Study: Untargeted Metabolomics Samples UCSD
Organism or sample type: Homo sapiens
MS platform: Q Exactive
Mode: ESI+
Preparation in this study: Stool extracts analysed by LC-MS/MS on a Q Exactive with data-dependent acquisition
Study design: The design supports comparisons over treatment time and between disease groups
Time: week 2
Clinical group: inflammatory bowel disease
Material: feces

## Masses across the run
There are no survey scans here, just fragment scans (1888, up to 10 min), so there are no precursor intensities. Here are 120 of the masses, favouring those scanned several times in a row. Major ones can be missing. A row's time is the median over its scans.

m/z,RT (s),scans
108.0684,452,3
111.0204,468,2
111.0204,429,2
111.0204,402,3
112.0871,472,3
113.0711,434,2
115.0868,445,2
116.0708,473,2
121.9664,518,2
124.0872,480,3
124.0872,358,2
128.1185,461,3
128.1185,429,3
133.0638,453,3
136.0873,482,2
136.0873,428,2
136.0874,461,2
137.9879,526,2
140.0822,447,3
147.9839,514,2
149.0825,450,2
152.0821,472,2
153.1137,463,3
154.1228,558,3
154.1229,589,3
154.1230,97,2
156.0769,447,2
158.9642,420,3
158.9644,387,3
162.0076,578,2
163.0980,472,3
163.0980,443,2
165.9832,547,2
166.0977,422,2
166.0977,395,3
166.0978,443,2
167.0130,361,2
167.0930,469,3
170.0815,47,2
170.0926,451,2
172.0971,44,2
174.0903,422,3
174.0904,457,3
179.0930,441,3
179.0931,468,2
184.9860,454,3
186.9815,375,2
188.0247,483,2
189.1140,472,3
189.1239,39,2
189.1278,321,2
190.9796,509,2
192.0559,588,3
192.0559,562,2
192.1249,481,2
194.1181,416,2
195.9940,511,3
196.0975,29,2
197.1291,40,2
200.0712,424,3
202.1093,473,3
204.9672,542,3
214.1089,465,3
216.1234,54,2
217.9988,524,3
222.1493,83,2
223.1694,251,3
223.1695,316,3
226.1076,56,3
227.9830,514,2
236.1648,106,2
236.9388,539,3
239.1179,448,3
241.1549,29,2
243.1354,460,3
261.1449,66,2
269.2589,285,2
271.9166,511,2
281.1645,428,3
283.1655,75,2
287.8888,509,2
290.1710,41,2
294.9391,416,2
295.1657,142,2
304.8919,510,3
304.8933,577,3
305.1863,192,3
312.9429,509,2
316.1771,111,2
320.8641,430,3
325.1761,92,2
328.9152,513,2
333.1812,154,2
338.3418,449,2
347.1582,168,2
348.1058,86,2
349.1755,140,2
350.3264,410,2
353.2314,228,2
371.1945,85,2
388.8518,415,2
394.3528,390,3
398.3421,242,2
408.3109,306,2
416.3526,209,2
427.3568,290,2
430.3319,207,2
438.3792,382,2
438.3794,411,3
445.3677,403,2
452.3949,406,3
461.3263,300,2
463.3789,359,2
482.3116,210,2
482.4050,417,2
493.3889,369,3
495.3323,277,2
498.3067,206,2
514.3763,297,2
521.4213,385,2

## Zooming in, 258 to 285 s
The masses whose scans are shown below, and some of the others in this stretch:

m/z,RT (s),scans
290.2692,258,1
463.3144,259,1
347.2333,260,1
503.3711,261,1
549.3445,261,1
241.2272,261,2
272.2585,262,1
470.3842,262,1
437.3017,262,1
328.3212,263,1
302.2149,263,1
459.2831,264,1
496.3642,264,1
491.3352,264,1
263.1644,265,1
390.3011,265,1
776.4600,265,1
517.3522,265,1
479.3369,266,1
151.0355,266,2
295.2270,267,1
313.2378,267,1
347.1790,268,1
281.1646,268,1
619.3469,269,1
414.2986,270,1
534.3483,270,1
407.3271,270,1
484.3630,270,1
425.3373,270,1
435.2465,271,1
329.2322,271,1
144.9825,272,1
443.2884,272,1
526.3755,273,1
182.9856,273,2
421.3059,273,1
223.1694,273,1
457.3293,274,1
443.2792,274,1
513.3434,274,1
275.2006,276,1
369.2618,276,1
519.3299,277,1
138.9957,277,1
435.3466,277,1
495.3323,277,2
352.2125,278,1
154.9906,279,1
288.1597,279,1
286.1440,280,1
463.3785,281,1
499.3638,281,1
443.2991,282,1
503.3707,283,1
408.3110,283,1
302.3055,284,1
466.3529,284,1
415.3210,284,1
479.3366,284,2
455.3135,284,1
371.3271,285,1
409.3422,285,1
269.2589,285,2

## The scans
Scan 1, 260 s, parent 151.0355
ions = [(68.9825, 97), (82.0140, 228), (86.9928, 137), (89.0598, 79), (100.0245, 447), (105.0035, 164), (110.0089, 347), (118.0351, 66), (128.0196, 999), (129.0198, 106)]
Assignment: Probably not a sample metabolite as such: magnesium adduct ion, MgC5H7N2O2+. Confidence 0.79.

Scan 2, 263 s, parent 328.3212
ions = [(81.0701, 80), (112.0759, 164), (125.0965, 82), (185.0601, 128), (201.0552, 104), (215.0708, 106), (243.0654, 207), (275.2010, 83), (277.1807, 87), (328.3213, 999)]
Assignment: Tentative composition C20H42NO2+. A better scan would help confirm this.

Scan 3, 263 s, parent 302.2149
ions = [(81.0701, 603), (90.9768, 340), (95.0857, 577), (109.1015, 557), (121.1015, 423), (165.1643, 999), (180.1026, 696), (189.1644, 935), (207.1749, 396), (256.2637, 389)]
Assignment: Tentative composition C16H32NO2S+. Confidence 0.81.

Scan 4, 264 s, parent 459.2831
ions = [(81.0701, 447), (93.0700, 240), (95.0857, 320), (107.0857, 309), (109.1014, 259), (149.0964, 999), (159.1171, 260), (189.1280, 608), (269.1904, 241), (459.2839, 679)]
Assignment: Fragments with one fitting formula: 159.1171 C12H15+, 149.0964 C10H13O+, 107.0857 C8H11+, 95.0857 C7H11+, 81.0701 C6H9+. No formula scored well. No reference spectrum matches.

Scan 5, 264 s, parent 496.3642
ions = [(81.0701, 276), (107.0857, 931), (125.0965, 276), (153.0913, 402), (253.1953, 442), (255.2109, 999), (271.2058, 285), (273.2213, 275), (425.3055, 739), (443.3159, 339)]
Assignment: C28H50NO6+; most likely C28H46O6 as [M+NH4]+. No structure assigned. Confidence 0.96.

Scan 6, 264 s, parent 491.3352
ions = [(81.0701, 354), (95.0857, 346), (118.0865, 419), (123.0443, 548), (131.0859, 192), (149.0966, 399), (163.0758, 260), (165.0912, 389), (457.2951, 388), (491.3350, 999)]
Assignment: Fragments with one fitting formula: 149.0966 C10H13O+, 123.0443 C7H7O2+, 118.0865 C5H12NO2+, 95.0857 C7H11+, 81.0701 C6H9+. No formula scored well. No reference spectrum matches.

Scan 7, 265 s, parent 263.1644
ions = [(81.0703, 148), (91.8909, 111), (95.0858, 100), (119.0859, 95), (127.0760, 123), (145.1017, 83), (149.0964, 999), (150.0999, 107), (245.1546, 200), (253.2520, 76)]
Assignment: C16H23O3+; most likely C16H22O3 as [M+H]+. No structure assigned. Confidence 0.91.
Candidates for C16H22O3 [M+H]+, with the chance of each: Cc1cc(C)c2c(c1C)OC(C)(CCC(=O)O)CC2 (in silico) 0.16; CC(=CCc1c(O)cc(C)c(C)c1C)CCC(=O)O 0.06; none of these 0.78

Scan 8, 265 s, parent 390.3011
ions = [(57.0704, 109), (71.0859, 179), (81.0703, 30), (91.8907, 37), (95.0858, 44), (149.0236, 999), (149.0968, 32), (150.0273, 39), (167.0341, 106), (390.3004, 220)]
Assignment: Tentative composition C24H40NO3+. Confidence 0.52.

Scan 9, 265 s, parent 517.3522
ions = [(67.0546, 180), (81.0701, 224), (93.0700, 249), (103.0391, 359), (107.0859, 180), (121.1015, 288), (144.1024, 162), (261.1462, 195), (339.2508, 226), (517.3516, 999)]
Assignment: Tentative composition C31H49O6+. Confidence 0.68.
Candidates for C31H48O6 [M+H]+, with the chance of each: Fusidic acid, CC(=O)OC1CC2(C)C(CC(O)C3C4(C)CCC(O)C(C)C4CCC32C)C1=C(CCC=C(C)C)C(=O)O 0.10; none of these 0.90

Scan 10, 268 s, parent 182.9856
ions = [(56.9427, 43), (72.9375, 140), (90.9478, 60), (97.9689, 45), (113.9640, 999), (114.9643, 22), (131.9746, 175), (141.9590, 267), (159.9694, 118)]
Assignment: Reads as inorganic or metal-containing ion. Confidence 0.80.

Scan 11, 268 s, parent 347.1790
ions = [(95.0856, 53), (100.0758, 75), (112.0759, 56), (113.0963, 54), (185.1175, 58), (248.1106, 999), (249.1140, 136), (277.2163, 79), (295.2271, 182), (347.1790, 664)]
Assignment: Fragments with one fitting formula: 113.0963 C7H13O+, 112.0759 C6H10NO+, 100.0758 C5H10NO+, 95.0856 C7H11+. No formula scored well. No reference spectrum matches.

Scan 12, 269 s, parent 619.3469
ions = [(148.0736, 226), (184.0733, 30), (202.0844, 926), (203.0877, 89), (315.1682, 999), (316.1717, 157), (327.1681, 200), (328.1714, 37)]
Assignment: [M+Na]+ of C33H48N4O6, probably Stercobilinogen, CCC1C(=O)NC(Cc2[nH]c(Cc3[nH]c(CC4NC(=O)C(C)C4CC)c(C)c3CCC(=O)O)c(CCC(=O)O)c2C)C1C. Confidence 0.77.
Candidates for C33H48N4O6 [M+Na]+, with the chance of each: Stercobilinogen, CCC1C(=O)NC(Cc2[nH]c(Cc3[nH]c(CC4NC(=O)C(C)C4CC)c(C)c3CCC(=O)O)c(CCC(=O)O)c2C)C1C 0.77; none of these 0.23

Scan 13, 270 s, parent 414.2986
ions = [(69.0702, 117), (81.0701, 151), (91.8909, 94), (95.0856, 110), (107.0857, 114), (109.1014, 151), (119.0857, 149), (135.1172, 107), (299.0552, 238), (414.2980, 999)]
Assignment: Tentative composition C24H41NNaO3+. Another ion of the same compound would help confirm this. Confidence 0.87.

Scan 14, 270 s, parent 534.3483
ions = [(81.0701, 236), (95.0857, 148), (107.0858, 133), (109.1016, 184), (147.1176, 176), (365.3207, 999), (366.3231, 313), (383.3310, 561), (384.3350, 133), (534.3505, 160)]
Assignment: Tentative composition C27H52NO7S+. A better scan would help confirm this.

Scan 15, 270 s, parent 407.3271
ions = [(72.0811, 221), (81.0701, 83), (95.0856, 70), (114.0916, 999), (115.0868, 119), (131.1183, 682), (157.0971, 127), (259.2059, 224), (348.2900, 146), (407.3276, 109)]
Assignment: C24H43N2O3+; most likely C24H42N2O3 as [M+H]+. No structure assigned. Confidence 0.72.

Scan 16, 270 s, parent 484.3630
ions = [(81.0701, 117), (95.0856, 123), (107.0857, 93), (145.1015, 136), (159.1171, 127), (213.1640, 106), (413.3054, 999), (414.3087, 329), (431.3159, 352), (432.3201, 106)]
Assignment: C27H50NO6+; most likely C27H46O6 as [M+NH4]+. No structure assigned. Confidence 0.97.
Candidates for C27H46O6 [M+NH4]+, with the chance of each: CC(CCC(O)C(C)C(=O)O)C1CCC2C3C(O)CC4CC(O)CCC4(C)C3CC(O)C12C 0.13; CC(CCCC(C)(O)C(=O)O)C1CCC2C3C(O)CC4CC(O)CCC4(C)C3CC(O)C12C 0.11; CC(CCC(O)C(C)C(=O)O)C1C(O)CC2C3C(O)CC4CC(O)CCC4(C)C3CCC21C 0.03; none of these 0.73

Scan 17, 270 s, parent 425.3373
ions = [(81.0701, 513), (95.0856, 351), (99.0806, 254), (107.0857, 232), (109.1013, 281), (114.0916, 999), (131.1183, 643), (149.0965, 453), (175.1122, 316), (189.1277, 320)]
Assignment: Tentative composition C24H45N2O4+. Another ion of the same compound would help confirm this. Confidence 0.71.

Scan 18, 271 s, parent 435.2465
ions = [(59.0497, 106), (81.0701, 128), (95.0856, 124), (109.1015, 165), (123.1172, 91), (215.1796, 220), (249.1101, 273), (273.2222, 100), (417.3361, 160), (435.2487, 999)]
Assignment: Fragments with one fitting formula: 123.1172 C9H15+, 109.1015 C8H13+, 95.0856 C7H11+, 81.0701 C6H9+, 59.0497 C3H7O+. No formula scored well. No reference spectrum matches.

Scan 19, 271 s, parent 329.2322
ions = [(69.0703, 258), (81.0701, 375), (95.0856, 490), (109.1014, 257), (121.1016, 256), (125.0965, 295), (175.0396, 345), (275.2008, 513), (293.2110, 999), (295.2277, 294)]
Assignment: C18H33O5+ fits the precursor's mass; [M+H]+ of C18H32O5. Structure not assigned.

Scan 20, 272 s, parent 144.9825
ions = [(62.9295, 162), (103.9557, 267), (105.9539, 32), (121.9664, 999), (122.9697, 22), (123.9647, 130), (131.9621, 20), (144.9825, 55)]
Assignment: Reads as inorganic or metal-containing ion. Confidence 0.80.

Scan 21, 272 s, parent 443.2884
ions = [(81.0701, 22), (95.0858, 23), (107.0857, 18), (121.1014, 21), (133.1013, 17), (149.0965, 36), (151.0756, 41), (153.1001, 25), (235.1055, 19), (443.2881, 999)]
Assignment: C24H40N2NaO4+; most likely C24H40N2O4 as [M+Na]+. No structure assigned. Another ion of the same compound would help confirm this. Confidence 0.77.

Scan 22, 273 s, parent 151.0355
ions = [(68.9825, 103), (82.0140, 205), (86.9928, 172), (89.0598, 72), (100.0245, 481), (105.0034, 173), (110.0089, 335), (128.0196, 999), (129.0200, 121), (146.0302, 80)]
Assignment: Probably not a sample metabolite as such: magnesium adduct ion, MgC5H7N2O2+. Confidence 0.79.

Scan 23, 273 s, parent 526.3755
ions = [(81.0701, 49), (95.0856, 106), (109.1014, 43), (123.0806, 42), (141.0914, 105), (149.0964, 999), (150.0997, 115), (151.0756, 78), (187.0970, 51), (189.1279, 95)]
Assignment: Fragments with one fitting formula: 149.0964 C10H13O+, 141.0914 C8H13O2+, 95.0856 C7H11+. Formula candidates: C29H52NO7+ 0.49. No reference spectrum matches.

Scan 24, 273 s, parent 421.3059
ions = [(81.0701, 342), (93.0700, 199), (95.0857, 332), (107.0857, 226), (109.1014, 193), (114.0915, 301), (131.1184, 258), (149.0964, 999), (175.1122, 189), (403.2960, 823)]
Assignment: Elutes with scan 21, and the two masses fit one molecule, C24H40N2O4, as [M+Na]+ there and [M+H]+ here. So this ion is probably C24H41N2O4+.

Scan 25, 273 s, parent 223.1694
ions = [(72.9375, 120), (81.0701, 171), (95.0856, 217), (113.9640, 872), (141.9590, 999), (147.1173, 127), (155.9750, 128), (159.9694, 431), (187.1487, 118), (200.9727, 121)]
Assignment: Losses from the precursor: 2 H2O to 187.1487. Tentative composition C14H23O2+. Some main peaks are unassigned, so the spectrum may be mixed.

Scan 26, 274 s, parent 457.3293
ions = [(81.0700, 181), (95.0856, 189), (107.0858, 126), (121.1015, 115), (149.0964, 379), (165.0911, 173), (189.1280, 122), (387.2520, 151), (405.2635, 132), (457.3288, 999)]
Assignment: Tentative composition C27H46NaO4+. Another ion of the same compound would help confirm this. Confidence 0.71.

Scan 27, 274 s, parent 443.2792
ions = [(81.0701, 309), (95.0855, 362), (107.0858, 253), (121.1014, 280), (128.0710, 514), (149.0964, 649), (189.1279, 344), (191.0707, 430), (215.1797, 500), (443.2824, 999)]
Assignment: Fragments with one fitting formula: 149.0964 C10H13O+, 128.0710 C6H10NO2+, 121.1014 C9H13+, 95.0855 C7H11+, 81.0701 C6H9+. No formula scored well. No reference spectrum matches.

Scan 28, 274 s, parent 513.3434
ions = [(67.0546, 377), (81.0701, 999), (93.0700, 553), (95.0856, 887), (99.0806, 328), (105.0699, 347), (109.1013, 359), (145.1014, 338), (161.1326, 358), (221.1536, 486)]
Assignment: Tentative composition C28H49O8+. Another ion of the same compound would help confirm this. Confidence 0.81.

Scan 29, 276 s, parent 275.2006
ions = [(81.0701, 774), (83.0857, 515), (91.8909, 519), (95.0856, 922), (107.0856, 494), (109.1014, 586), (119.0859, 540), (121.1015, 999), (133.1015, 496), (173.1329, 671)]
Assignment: Formula only (level 4): ion C18H27O2+; adduct uncertain.

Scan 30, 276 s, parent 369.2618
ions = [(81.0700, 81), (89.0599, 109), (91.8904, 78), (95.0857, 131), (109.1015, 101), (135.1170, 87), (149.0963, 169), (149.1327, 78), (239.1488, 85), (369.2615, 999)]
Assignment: Fragments with one fitting formula: 149.0963 C10H13O+, 135.1170 C10H15+, 109.1015 C8H13+, 95.0857 C7H11+, 89.0599 C4H9O2+. Possible markers: 89.0599 (polyethylene glycol unit). No formula scored well. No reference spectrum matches.

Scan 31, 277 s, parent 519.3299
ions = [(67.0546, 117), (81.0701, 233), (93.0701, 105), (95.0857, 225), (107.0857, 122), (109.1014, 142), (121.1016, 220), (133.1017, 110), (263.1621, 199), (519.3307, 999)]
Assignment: Tentative composition C28H48NaO7+. Confidence 0.59.

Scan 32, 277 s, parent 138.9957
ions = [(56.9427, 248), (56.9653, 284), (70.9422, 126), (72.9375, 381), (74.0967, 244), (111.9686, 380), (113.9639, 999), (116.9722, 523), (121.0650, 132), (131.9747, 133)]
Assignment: Reads as inorganic or metal-containing ion. Confidence 0.80.

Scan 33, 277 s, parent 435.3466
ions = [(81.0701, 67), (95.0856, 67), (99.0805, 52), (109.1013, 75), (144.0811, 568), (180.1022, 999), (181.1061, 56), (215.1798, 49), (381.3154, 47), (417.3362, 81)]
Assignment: Tentative composition C27H47O4+. Some main peaks are unassigned, so the spectrum may be mixed.

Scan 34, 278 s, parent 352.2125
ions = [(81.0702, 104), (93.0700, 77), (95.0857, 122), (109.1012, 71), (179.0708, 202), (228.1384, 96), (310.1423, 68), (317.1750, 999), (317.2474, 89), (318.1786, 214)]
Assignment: C19H30NO5+; most likely C19H26O5 as [M+NH4]+. No structure assigned. Confidence 0.96.

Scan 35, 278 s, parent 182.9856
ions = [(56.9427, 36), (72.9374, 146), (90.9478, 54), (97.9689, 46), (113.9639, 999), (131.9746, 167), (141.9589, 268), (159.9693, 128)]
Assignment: Reads as inorganic or metal-containing ion. Confidence 0.80.

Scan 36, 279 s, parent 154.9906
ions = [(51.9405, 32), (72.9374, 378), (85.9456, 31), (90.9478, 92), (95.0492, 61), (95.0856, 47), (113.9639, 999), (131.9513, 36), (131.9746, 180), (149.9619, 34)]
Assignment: Reads as inorganic or metal-containing ion. Confidence 0.80.

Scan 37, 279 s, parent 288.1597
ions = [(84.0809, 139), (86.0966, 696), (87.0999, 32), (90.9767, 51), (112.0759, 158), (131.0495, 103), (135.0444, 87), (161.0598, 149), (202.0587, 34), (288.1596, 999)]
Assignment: [M+H]+ of C17H21NO3; a weak lead is Piperanine, O=C(C=CCCc1ccc2c(c1)OCO2)N1CCCCC1 or something close to it. Confidence 0.62.

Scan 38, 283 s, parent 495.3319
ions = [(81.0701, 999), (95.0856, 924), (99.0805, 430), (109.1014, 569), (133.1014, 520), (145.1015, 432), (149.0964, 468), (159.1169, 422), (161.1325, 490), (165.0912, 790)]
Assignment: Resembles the [M+H]+ spectrum of carbenoxolone (CC1(C(=O)O)CCC2(C)CCC3(C)C(=CC(=O)C4C5(C)CCC(OC(=O)CCC(=O)O)C(C)(C)C5CCC43C)C2C1, m/z 571.3629); the precursor differs by -C6H4. (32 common, 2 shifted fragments) Ion C28H47O7+, neutral C28H46O7. The link is tentative.

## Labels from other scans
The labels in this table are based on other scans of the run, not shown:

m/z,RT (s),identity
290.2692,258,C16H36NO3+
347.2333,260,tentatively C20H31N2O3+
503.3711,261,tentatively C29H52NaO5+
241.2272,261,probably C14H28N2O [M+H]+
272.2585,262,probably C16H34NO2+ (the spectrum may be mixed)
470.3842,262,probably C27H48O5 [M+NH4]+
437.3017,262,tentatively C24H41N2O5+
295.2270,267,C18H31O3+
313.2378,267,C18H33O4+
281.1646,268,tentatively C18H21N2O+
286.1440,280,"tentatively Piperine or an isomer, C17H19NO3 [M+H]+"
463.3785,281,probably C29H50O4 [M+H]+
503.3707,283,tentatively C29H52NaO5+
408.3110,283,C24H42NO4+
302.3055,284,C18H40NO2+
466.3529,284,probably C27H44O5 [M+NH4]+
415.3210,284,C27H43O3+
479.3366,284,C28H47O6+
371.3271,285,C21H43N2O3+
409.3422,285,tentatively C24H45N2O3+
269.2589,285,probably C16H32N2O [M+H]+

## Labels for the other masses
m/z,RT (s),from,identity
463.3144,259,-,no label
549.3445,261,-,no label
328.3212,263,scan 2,tentatively C20H42NO2+
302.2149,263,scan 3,tentatively C16H32NO2S+
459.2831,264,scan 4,no label
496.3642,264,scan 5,probably C28H46O6 [M+NH4]+
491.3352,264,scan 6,no label
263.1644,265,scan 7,probably C16H22O3 [M+H]+
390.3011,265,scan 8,tentatively C24H40NO3+
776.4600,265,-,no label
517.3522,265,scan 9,tentatively C31H49O6+
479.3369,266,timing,probably [M+H]+ of the molecule that gives 496.3642 (C28H46O6)
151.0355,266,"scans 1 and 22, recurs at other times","probably a magnesium adduct ion (perhaps background, or a peak's tail)"
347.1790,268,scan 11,no label
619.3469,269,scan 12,"likely Stercobilinogen, C33H48N4O6 [M+Na]+"
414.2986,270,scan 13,tentatively C24H41NNaO3+
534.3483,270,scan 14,tentatively C27H52NO7S+
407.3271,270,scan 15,probably C24H42N2O3 [M+H]+
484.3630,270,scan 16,probably C27H46O6 [M+NH4]+
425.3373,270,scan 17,tentatively C24H45N2O4+
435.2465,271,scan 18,no label
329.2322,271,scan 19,probably C18H32O5 [M+H]+
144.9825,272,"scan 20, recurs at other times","probably an inorganic or metal-containing ion (perhaps background, or a peak's tail)"
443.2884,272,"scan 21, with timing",probably [M+Na]+ of the molecule that gives 421.3059 (C24H40N2O4)
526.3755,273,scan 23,no label
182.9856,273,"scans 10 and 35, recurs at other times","probably an inorganic or metal-containing ion (perhaps background, or a peak's tail)"
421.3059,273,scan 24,probably C24H40N2O4 [M+H]+
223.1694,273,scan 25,tentatively C14H23O2+ (the spectrum may be mixed)
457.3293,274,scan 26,tentatively C27H46NaO4+
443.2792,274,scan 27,no label
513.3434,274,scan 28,tentatively C28H49O8+
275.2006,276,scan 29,C18H27O2+
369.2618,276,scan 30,no label
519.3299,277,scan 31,tentatively C28H48NaO7+
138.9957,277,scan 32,probably an inorganic or metal-containing ion
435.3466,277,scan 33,tentatively C27H47O4+ (the spectrum may be mixed)
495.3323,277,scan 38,probably C28H46O7 [M+H]+
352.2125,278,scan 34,probably C19H26O5 [M+NH4]+
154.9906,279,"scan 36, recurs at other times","probably an inorganic or metal-containing ion (perhaps background, or a peak's tail)"
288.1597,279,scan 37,"tentatively Piperanine or an isomer, C17H21NO3 [M+H]+"
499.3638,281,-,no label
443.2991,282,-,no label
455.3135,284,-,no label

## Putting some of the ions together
- At 264 s, 2 masses probably come from one molecule, C28H46O6: 496.3642 [M+NH4]+ and 479.3369 [M+H]+.
- At 273 s, 2 masses probably come from one molecule, C24H40N2O4: 421.3059 [M+H]+ and 443.2884 [M+Na]+.